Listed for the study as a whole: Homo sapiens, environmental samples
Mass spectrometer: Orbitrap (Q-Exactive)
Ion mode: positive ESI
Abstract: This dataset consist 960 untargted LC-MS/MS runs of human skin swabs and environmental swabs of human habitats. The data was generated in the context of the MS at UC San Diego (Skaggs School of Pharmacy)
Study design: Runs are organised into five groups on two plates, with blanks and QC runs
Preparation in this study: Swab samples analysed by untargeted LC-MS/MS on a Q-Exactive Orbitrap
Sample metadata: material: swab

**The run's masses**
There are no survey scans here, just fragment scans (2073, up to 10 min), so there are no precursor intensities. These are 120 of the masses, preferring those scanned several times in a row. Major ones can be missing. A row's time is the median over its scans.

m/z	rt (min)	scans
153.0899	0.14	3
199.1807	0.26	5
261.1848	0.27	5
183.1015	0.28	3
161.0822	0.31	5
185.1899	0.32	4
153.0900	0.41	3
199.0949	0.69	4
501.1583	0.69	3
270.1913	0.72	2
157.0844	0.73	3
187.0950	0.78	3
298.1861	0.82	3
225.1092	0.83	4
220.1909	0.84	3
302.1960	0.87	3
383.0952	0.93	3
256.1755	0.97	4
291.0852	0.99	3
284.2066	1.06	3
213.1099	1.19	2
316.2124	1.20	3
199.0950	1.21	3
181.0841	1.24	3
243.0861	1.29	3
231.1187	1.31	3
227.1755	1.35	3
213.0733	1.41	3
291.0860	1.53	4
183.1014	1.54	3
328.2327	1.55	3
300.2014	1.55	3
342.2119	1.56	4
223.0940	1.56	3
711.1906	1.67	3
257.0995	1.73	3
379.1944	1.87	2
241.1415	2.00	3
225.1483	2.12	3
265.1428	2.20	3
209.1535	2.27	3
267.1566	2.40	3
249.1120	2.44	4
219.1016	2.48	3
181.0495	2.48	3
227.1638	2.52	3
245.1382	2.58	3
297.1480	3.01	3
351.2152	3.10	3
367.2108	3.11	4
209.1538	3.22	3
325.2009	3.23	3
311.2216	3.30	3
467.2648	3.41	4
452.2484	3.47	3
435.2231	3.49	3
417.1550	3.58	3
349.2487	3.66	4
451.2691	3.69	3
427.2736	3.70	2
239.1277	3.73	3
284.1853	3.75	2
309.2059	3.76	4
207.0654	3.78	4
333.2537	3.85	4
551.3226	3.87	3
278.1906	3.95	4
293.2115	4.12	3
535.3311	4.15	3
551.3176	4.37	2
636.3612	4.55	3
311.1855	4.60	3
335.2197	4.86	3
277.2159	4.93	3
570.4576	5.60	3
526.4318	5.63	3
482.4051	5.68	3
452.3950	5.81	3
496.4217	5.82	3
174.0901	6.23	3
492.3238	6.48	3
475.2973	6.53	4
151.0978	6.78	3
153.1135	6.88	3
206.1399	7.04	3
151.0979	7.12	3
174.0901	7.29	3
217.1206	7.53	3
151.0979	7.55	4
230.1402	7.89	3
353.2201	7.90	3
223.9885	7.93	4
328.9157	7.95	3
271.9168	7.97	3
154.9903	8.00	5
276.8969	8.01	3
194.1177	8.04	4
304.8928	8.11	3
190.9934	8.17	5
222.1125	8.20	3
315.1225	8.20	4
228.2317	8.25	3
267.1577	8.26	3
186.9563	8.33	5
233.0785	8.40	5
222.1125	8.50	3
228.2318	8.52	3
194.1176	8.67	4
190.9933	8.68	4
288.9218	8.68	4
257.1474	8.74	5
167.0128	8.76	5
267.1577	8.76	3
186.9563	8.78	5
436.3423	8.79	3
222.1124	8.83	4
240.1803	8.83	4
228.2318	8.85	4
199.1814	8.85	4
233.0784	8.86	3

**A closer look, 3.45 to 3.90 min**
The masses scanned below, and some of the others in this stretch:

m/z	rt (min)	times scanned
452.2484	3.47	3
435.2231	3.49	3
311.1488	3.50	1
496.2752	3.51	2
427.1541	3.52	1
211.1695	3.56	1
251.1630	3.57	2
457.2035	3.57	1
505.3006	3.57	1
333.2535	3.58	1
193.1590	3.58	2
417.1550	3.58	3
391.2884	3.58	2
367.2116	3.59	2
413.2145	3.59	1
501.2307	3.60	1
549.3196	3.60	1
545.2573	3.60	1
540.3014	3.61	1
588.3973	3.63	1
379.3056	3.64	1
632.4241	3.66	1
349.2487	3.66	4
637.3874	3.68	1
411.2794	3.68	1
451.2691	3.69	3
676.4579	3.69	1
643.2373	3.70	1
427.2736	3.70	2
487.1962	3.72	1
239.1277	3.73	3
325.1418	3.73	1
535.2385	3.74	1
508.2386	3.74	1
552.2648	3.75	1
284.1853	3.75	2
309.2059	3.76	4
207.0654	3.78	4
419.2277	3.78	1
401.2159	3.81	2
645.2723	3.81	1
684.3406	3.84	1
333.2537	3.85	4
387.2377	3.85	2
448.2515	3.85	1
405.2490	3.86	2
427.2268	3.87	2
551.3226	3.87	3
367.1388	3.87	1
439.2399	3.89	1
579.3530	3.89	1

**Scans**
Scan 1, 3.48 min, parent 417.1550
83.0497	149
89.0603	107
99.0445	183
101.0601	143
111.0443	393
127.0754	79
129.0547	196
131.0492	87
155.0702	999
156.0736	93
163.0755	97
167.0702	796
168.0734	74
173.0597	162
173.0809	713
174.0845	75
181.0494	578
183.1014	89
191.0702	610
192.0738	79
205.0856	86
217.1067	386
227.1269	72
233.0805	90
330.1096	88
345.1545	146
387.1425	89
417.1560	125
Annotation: Ion formula probably C22H25O8+. This scan alone may not settle the call.
Annotated peaks: 83.0497: C5H7O+; 89.0603: C4H9O2+; 99.0445: C5H7O2+; 101.0601: C5H9O2+; 111.0443: C6H7O2+; 127.0754: C7H11O2+; 129.0547: C6H9O3+; 131.0492: C9H7O+; 155.0702: C8H11O3+; 163.0755: C10H11O2+; 167.0702: C9H11O3+; 173.0597: C11H9O2+; 173.0809: C8H13O4+; 181.0494: C9H9O4+; 183.1014: C10H15O3+; 191.0702: C11H11O3+; 205.0856: C12H13O3+; 217.1067: C10H17O5+; 227.1269: C12H19O4+; 233.0805: C13H13O4+; 387.1425: C21H23O7+; 417.1560: C22H25O8+ (precursor)

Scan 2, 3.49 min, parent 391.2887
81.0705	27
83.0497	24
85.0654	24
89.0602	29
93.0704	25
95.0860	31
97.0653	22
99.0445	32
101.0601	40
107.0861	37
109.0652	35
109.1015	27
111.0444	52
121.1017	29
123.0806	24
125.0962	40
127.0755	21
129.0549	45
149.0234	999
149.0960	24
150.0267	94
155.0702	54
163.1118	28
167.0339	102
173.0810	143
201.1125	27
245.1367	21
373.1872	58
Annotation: By mass alone: 111.0444 C6H7O2+. Tentative formulas, best first: C21H43O4S+, score 0.14. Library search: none.

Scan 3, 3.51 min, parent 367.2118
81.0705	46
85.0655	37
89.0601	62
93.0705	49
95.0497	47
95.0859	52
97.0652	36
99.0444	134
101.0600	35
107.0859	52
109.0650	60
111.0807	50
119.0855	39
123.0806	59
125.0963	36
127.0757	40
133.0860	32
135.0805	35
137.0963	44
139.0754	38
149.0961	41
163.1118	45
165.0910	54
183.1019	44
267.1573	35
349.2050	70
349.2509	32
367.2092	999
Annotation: By mass alone: 137.0963 C9H13O+, 127.0757 C7H11O2+, 125.0963 C8H13O+, 123.0806 C8H11O+, 119.0855 C9H11+, 111.0807 C7H11O+, 109.0650 C7H9O+, 107.0859 C8H11+, 101.0600 C5H9O2+, 99.0444 C5H7O2+, 97.0652 C6H9O+, 95.0859 C7H11+, 95.0497 C6H7O+, 93.0705 C7H9+, 89.0601 C4H9O2+, 85.0655 C5H9O+, 81.0705 C6H9+. Possible markers: 89.0601 (polyethylene glycol unit). No formula scored well. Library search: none.

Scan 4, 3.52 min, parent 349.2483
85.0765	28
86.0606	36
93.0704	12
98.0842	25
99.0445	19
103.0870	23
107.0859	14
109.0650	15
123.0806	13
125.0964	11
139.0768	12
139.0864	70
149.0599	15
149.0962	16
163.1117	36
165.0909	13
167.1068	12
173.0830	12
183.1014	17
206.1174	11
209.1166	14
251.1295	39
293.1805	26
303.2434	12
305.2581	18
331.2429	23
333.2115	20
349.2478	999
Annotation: Ion formula probably C20H33N2O3+.
Annotated peaks: 85.0765: C4H9N2+; 86.0606: C4H8NO+; 93.0704: C7H9+; 99.0445: C5H7O2+; 103.0870: C4H11N2O+; 107.0859: C8H11+; 109.0650: C7H9O+; 123.0806: C8H11O+; 125.0964: C8H13O+; 139.0864: C7H11N2O+; 149.0599: C9H9O2+; 149.0962: C10H13O+; 163.1117: C11H15O+; 165.0909: C10H13O2+; 167.1068: C10H15O2+; 173.0830: C11H11NO+•; 183.1014: C10H15O3+; 206.1174: C12H16NO2+; 209.1166: C12H17O3+; 303.2434: C19H31N2O+; 305.2581: C19H33N2O+; 349.2478: C20H33N2O3+ (precursor)

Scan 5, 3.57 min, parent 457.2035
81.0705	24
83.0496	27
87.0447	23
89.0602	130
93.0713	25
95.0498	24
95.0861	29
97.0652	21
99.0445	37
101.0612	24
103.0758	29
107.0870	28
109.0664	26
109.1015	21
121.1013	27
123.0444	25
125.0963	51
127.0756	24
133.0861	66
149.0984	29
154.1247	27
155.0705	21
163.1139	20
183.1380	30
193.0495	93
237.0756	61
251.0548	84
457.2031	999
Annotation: Likely formula C20H34O10 ([M+Na]+, ion C20H34NaO10+). This ion alone may not settle the call.
Annotated peaks: 81.0705: C6H9+; 83.0496: C5H7O+; 87.0447: C4H7O2+; 89.0602: C4H9O2+; 95.0498: C6H7O+; 95.0861: C7H11+; 97.0652: C6H9O+; 99.0445: C5H7O2+; 103.0758: C5H11O2+; 109.1015: C8H13+; 121.1013: C9H13+; 123.0444: C7H7O2+; 125.0963: C8H13O+; 127.0756: C7H11O2+; 155.0705: C8H11O3+; 183.1380: C11H19O2+; 193.0495: C10H9O4+; 237.0756: C12H13O5+; 251.0548: C12H11O6+; 457.2031: C20H34NaO10+ (precursor)

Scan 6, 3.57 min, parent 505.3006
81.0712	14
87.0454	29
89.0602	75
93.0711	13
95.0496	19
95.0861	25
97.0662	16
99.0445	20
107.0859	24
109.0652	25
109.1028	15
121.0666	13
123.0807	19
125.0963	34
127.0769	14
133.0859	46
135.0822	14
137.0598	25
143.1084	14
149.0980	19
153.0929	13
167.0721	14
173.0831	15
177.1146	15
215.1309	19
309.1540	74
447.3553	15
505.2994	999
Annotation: By mass alone: 125.0963 C8H13O+, 123.0807 C8H11O+, 109.0652 C7H9O+, 107.0859 C8H11+, 99.0445 C5H7O2+, 95.0861 C7H11+, 95.0496 C6H7O+, 89.0602 C4H9O2+. Possible markers: 89.0602 (polyethylene glycol unit). No formula scored well. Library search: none.

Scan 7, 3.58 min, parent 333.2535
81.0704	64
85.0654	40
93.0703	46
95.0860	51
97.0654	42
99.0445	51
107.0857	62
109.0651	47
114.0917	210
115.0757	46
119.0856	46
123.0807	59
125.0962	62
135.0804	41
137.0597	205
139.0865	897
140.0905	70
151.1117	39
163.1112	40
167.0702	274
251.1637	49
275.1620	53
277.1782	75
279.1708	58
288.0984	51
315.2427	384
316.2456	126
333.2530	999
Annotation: Ion formula probably C20H33N2O2+.
Annotated peaks: 81.0704: C6H9+; 85.0654: C5H9O+; 93.0703: C7H9+; 95.0860: C7H11+; 97.0654: C6H9O+; 99.0445: C5H7O2+; 107.0857: C8H11+; 109.0651: C7H9O+; 114.0917: C6H12NO+; 115.0757: C6H11O2+; 119.0856: C9H11+; 123.0807: C8H11O+; 125.0962: C8H13O+; 135.0804: C9H11O+; 137.0597: C8H9O2+; 139.0865: C7H11N2O+; 151.1117: C10H15O+; 163.1112: C11H15O+; 315.2427: C20H31N2O+; 333.2530: C20H33N2O2+ (precursor)

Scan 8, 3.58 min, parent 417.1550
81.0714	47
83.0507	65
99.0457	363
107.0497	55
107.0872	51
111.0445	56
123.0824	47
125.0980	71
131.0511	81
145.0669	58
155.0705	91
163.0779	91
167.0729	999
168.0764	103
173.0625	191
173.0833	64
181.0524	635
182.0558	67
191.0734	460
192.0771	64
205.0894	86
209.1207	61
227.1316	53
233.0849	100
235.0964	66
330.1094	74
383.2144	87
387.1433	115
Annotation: Ion formula probably C22H25O8+. This scan alone may not settle the call. Some main peaks are unassigned, so the spectrum may be mixed.

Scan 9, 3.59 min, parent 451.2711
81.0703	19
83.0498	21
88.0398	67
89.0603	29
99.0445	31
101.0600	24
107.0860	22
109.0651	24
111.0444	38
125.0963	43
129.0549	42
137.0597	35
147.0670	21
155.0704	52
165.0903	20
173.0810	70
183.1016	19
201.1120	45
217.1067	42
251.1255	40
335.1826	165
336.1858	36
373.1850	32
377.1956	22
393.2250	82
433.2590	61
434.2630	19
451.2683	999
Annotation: By mass alone: 129.0549 C6H9O3+, 125.0963 C8H13O+, 111.0444 C6H7O2+, 109.0651 C7H9O+, 107.0860 C8H11+, 101.0600 C5H9O2+, 99.0445 C5H7O2+, 89.0603 C4H9O2+, 88.0398 C3H6NO2+, 83.0498 C5H7O+, 81.0703 C6H9+. Possible markers: 89.0603 (polyethylene glycol unit). No formula scored well. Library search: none.

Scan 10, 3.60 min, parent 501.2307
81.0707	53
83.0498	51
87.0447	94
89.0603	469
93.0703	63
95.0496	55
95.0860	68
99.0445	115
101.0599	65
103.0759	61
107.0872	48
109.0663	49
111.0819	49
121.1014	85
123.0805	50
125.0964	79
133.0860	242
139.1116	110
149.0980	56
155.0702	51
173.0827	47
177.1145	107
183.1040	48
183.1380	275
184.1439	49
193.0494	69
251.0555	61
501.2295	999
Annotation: Likely formula C22H38O11 ([M+Na]+, ion C22H38NaO11+). This ion alone may not settle the call.
Annotated peaks: 81.0707: C6H9+; 83.0498: C5H7O+; 87.0447: C4H7O2+; 89.0603: C4H9O2+; 93.0703: C7H9+; 95.0496: C6H7O+; 95.0860: C7H11+; 99.0445: C5H7O2+; 101.0599: C5H9O2+; 103.0759: C5H11O2+; 121.1014: C9H13+; 123.0805: C8H11O+; 125.0964: C8H13O+; 139.1116: C9H15O+; 155.0702: C8H11O3+; 183.1380: C11H19O2+; 193.0494: C10H9O4+; 251.0555: C12H11O6+; 501.2295: C22H38NaO11+ (precursor)

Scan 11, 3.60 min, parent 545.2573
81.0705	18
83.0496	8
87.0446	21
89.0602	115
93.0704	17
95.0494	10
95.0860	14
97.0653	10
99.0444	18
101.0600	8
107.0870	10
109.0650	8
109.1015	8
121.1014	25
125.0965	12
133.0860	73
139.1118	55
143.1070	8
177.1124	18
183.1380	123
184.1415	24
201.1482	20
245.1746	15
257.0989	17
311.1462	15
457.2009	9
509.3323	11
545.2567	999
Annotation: [M+Na]+ of C24H42O12; a weak lead is COCCOCCOC(=O)CCCCC(=O)OCCOC(=O)CCCCC(=O)OCCOCCOC or something close to it. Class: Carboxylic acids and derivatives. This ion alone may not settle the call.
Annotated peaks: 81.0705: C6H9+; 83.0496: C5H7O+; 87.0446: C4H7O2+; 89.0602: C4H9O2+; 93.0704: C7H9+; 95.0494: C6H7O+; 95.0860: C7H11+; 97.0653: C6H9O+; 99.0444: C5H7O2+; 101.0600: C5H9O2+; 109.0650: C7H9O+; 109.1015: C8H13+; 121.1014: C9H13+; 125.0965: C8H13O+; 139.1118: C9H15O+; 143.1070: C8H15O2+; 177.1124: C8H17O4+; 183.1380: C11H19O2+; 201.1482: C11H21O3+; 245.1746: C13H25O4+; 257.0989: C10H18NaO6+; 311.1462: C14H24NaO6+; 545.2567: C24H42NaO12+ (precursor)

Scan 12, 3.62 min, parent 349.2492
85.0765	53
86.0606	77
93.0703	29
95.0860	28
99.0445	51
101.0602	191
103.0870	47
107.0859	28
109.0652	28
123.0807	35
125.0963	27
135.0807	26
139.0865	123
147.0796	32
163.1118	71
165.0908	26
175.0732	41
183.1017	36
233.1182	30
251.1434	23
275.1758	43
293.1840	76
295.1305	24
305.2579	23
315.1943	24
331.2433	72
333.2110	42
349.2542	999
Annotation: By mass alone: 135.0807 C9H11O+, 125.0963 C8H13O+, 123.0807 C8H11O+, 109.0652 C7H9O+, 107.0859 C8H11+, 103.0870 C4H11N2O+, 101.0602 C5H9O2+, 99.0445 C5H7O2+, 95.0860 C7H11+, 93.0703 C7H9+, 86.0606 C4H8NO+, 85.0765 C4H9N2+. Tentative formulas, best first: C20H33N2O3+, score 0.11. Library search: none.

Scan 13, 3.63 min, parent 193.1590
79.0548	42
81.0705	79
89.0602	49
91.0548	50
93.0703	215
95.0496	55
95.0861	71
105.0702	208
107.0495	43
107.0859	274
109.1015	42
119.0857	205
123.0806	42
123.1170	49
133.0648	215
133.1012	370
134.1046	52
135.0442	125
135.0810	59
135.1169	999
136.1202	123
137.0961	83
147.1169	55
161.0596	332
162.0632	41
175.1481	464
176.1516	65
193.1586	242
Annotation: Likely formula C13H20O ([M+H]+, ion C13H21O+).
Annotated peaks: 79.0548: C6H7+; 81.0705: C6H9+; 91.0548: C7H7+; 93.0703: C7H9+; 95.0496: C6H7O+; 95.0861: C7H11+; 105.0702: C8H9+; 107.0495: C7H7O+; 107.0859: C8H11+; 109.1015: C8H13+; 119.0857: C9H11+; 123.0806: C8H11O+; 123.1170: C9H15+; 135.0810: C9H11O+; 135.1169: C10H15+; 137.0961: C9H13O+; 147.1169: C11H15+; 175.1481: C13H19+; 193.1586: C13H21O+ (precursor)
Structure candidates for C13H20O [M+H]+, most likely first: Ionone, CC(=O)C=CC1C(C)=CCCC1(C)C 0.10; 1-(3-methyl-6-prop-1-en-2-ylcyclohex-2-en-1-yl)propan-2-one, C=C(C)C1CCC(C)=CC1CC(C)=O 0.05; pseudoionone, CC(=O)C=CC=C(C)CCC=C(C)C 0.04; other 0.81

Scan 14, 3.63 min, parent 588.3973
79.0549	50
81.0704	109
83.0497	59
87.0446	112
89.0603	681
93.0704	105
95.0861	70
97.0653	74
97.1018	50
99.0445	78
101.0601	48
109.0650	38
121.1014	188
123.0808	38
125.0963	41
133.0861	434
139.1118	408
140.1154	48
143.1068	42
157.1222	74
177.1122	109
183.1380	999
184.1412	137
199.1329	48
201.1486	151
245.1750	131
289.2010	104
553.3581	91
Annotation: Likely formula C27H54O12 ([M+NH4]+, ion C27H58NO12+).
Annotated peaks: 79.0549: C6H7+; 81.0704: C6H9+; 83.0497: C5H7O+; 87.0446: C4H7O2+; 89.0603: C4H9O2+; 93.0704: C7H9+; 95.0861: C7H11+; 97.0653: C6H9O+; 97.1018: C7H13+; 99.0445: C5H7O2+; 101.0601: C5H9O2+; 121.1014: C9H13+; 125.0963: C8H13O+; 139.1118: C9H15O+; 143.1068: C8H15O2+; 157.1222: C9H17O2+; 177.1122: C8H17O4+; 183.1380: C11H19O2+; 199.1329: C11H19O3+; 201.1486: C11H21O3+; 245.1750: C13H25O4+; 289.2010: C15H29O5+; 553.3581: C27H53O11+

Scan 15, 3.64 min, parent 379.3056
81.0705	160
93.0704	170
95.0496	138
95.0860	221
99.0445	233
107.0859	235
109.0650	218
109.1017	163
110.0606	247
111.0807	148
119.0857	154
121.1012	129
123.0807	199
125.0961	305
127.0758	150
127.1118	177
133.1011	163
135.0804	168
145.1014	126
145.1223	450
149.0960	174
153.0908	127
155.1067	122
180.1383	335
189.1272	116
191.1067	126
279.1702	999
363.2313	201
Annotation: By mass alone: 145.1014 C11H13+, 127.1118 C8H15O+, 127.0758 C7H11O2+, 123.0807 C8H11O+, 121.1012 C9H13+, 119.0857 C9H11+, 111.0807 C7H11O+, 110.0606 C6H8NO+, 109.1017 C8H13+, 109.0650 C7H9O+, 107.0859 C8H11+, 99.0445 C5H7O2+, 95.0860 C7H11+, 95.0496 C6H7O+, 93.0704 C7H9+, 81.0705 C6H9+. No formula scored well. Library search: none.

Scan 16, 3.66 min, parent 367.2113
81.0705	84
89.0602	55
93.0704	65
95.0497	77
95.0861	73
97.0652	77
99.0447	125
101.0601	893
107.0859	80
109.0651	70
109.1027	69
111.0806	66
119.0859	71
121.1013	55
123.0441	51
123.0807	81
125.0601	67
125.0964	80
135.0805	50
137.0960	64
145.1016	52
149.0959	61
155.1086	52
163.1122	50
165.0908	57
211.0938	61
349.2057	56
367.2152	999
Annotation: Tentative formulas, best first: C20H31O6+, score 0.71. Under C20H31O6+: fragments: 165.0908 C10H13O2+, 163.1122 C11H15O+, 149.0959 C10H13O+, 145.1016 C11H13+, 137.0960 C9H13O+, 135.0805 C9H11O+, 125.0964 C8H13O+, 125.0601 C7H9O2+, 123.0807 C8H11O+, 123.0441 C7H7O2+, 121.1013 C9H13+, 119.0859 C9H11+, 111.0806 C7H11O+, 109.0651 C7H9O+, 107.0859 C8H11+, 101.0601 C5H9O2+, 99.0447 C5H7O2+, 97.0652 C6H9O+, 95.0861 C7H11+, 95.0497 C6H7O+, 93.0704 C7H9+, 89.0602 C4H9O2+, 81.0705 C6H9+. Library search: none.

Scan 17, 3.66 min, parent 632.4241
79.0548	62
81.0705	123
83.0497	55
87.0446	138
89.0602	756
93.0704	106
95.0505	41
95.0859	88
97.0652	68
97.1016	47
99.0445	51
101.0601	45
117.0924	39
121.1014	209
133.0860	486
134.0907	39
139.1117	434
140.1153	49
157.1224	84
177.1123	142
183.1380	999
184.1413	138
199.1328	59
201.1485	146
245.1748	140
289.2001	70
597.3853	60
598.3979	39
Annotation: Likely formula C29H58O13 ([M+NH4]+, ion C29H62NO13+).
Annotated peaks: 79.0548: C6H7+; 81.0705: C6H9+; 83.0497: C5H7O+; 87.0446: C4H7O2+; 89.0602: C4H9O2+; 93.0704: C7H9+; 95.0859: C7H11+; 97.0652: C6H9O+; 97.1016: C7H13+; 99.0445: C5H7O2+; 101.0601: C5H9O2+; 121.1014: C9H13+; 139.1117: C9H15O+; 157.1224: C9H17O2+; 177.1123: C8H17O4+; 183.1380: C11H19O2+; 199.1328: C11H19O3+; 201.1485: C11H21O3+; 245.1748: C13H25O4+; 289.2001: C15H29O5+; 597.3853: C29H57O12+

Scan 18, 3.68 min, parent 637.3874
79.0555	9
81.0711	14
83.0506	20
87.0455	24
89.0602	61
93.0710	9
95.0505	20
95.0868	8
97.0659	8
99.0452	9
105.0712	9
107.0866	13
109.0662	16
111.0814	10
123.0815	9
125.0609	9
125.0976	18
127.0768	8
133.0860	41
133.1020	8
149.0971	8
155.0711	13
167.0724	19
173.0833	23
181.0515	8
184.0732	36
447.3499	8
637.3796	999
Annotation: By mass alone: 155.0711 C8H11O3+, 149.0971 C10H13O+, 111.0814 C7H11O+, 89.0602 C4H9O2+. Possible markers: 89.0602 (polyethylene glycol unit). No formula scored well. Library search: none.

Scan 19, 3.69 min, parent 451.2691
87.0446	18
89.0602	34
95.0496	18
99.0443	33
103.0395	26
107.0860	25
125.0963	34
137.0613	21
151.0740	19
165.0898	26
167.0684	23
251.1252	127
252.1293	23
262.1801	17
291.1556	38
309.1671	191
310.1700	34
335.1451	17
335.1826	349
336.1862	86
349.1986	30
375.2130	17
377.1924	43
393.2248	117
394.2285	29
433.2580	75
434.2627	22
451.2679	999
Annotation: Precursor loses H2O to 433.2580. By mass alone: 125.0963 C8H13O+, 107.0860 C8H11+, 103.0395 C4H7O3+, 99.0443 C5H7O2+, 95.0496 C6H7O+, 89.0602 C4H9O2+, 87.0446 C4H7O2+. No formula scored well. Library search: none.

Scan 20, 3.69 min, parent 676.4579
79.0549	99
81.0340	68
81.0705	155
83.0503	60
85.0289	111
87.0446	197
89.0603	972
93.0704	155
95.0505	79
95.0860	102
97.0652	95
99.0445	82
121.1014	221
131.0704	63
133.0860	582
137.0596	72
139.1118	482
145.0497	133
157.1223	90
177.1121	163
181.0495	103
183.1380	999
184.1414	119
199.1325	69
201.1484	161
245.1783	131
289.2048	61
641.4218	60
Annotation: By mass alone: 131.0704 C6H11O3+, 121.1014 C9H13+, 99.0445 C5H7O2+, 97.0652 C6H9O+, 95.0860 C7H11+, 93.0704 C7H9+, 89.0603 C4H9O2+, 87.0446 C4H7O2+, 85.0289 C4H5O2+, 81.0705 C6H9+, 81.0340 C5H5O+, 79.0549 C6H7+. Possible markers: 89.0603 (polyethylene glycol unit). No formula scored well. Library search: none.

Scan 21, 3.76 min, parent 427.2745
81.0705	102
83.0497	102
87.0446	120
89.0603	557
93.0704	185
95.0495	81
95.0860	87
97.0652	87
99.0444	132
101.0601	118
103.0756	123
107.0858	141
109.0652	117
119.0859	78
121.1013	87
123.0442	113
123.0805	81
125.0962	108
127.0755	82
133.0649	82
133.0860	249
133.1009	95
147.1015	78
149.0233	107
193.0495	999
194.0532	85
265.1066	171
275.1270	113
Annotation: By mass alone: 127.0755 C7H11O2+, 125.0962 C8H13O+, 123.0442 C7H7O2+, 121.1013 C9H13+, 119.0859 C9H11+, 109.0652 C7H9O+, 107.0858 C8H11+, 103.0756 C5H11O2+, 101.0601 C5H9O2+, 99.0444 C5H7O2+, 97.0652 C6H9O+, 95.0860 C7H11+, 95.0495 C6H7O+, 93.0704 C7H9+, 89.0603 C4H9O2+, 87.0446 C4H7O2+, 83.0497 C5H7O+, 81.0705 C6H9+. Possible markers: 89.0603 (polyethylene glycol unit). No formula scored well. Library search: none.

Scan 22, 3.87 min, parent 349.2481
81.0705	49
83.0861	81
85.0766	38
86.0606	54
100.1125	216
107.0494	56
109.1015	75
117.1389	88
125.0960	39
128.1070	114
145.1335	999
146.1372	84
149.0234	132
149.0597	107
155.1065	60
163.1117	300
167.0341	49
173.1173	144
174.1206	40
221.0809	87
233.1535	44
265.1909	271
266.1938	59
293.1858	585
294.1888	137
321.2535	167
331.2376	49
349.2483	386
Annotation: Ion formula probably C20H33N2O3+.
Annotated peaks: 81.0705: C6H9+; 83.0861: C6H11+; 86.0606: C4H8NO+; 100.1125: C6H14N+; 107.0494: C7H7O+; 109.1015: C8H13+; 117.1389: C6H17N2+; 128.1070: C7H14NO+; 145.1335: C7H17N2O+; 149.0234: C8H5O3+; 149.0597: C9H9O2+; 155.1065: C9H15O2+; 163.1117: C11H15O+; 173.1173: C9H17O3+; 233.1535: C15H21O2+; 265.1909: C15H25N2O2+; 293.1858: C16H25N2O3+; 321.2535: C19H33N2O2+; 331.2376: C20H31N2O2+; 349.2483: C20H33N2O3+ (precursor)

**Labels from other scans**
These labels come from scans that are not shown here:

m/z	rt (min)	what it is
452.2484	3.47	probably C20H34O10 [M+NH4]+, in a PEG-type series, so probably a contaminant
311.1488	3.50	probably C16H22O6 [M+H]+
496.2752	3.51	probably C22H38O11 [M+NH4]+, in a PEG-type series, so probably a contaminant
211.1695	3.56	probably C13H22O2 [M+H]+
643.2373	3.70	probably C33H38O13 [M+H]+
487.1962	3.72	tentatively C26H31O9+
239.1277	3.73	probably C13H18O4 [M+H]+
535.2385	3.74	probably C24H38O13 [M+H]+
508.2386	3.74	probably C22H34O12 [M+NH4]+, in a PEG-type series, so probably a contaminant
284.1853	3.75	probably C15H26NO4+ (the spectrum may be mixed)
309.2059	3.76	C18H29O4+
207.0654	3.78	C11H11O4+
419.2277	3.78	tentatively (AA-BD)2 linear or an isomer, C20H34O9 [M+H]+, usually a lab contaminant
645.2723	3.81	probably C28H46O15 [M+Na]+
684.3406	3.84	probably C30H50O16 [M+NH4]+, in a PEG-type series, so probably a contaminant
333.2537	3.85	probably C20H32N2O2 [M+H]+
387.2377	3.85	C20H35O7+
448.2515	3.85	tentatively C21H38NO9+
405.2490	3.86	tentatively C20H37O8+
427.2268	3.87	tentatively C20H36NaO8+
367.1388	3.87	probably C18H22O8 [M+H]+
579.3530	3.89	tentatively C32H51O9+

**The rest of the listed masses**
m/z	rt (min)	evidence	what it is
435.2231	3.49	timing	probably [M+H]+ of the molecule that gives 457.2035 (C20H34O10)
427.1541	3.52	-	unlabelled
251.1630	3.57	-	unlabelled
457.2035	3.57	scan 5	probably C20H34O10 [M+Na]+
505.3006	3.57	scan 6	unlabelled
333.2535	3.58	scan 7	tentatively C20H33N2O2+
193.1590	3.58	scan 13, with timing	probably [M+H-H2O]+ of the molecule that gives 211.1695 (C13H22O2)
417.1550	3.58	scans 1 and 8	tentatively C22H25O8+
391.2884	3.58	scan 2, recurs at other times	unlabelled (perhaps background, or a peak's tail)
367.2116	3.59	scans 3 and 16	unlabelled
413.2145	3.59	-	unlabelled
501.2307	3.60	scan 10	probably C22H38O11 [M+Na]+
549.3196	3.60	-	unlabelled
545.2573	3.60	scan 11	tentatively COCCOCCOC(=O)CCCCC(=O)OCCOC(=O)CCCCC(=O)OCCOCCOC or an isomer, C24H42O12 [M+Na]+
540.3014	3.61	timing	probably [M+NH4]+ of the molecule that gives 545.2573 (C24H42O12)
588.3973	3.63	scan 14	probably C27H54O12 [M+NH4]+
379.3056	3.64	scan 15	unlabelled
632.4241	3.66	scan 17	probably C29H58O13 [M+NH4]+
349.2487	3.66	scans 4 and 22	tentatively C20H33N2O3+
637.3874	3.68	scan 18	unlabelled
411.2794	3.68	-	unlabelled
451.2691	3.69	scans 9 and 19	unlabelled
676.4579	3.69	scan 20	unlabelled
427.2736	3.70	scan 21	unlabelled
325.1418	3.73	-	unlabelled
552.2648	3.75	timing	probably [M+NH4]+ of the molecule that gives 535.2385 (C24H38O13)
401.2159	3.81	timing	probably [M+H-H2O]+ of the molecule that gives 419.2277 (tentatively (AA-BD)2 linear or an isomer), usually a lab contaminant
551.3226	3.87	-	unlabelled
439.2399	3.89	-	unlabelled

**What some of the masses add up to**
- At 3.56 min, 2 masses probably come from one molecule, C13H22O2: 211.1695 [M+H]+ and 193.1590 [M+H-H2O]+.
- At 3.57 min, 2 masses probably come from one molecule, C20H34O10: 457.2035 [M+Na]+ and 435.2231 [M+H]+.
- At 3.60 min, 2 masses probably come from one molecule, tentatively COCCOCCOC(=O)CCCCC(=O)OCCOC(=O)CCCCC(=O)OCCOCCOC or an isomer (C24H42O12): 545.2573 [M+Na]+ and 540.3014 [M+NH4]+.
- At 3.74 min, 2 masses probably come from one molecule, C24H38O13: 535.2385 [M+H]+ and 552.2648 [M+NH4]+.
- At 3.78 min, 2 masses probably come from one molecule, tentatively (AA-BD)2 linear or an isomer (C20H34O9), usually a lab contaminant: 419.2277 [M+H]+ and 401.2159 [M+H-H2O]+.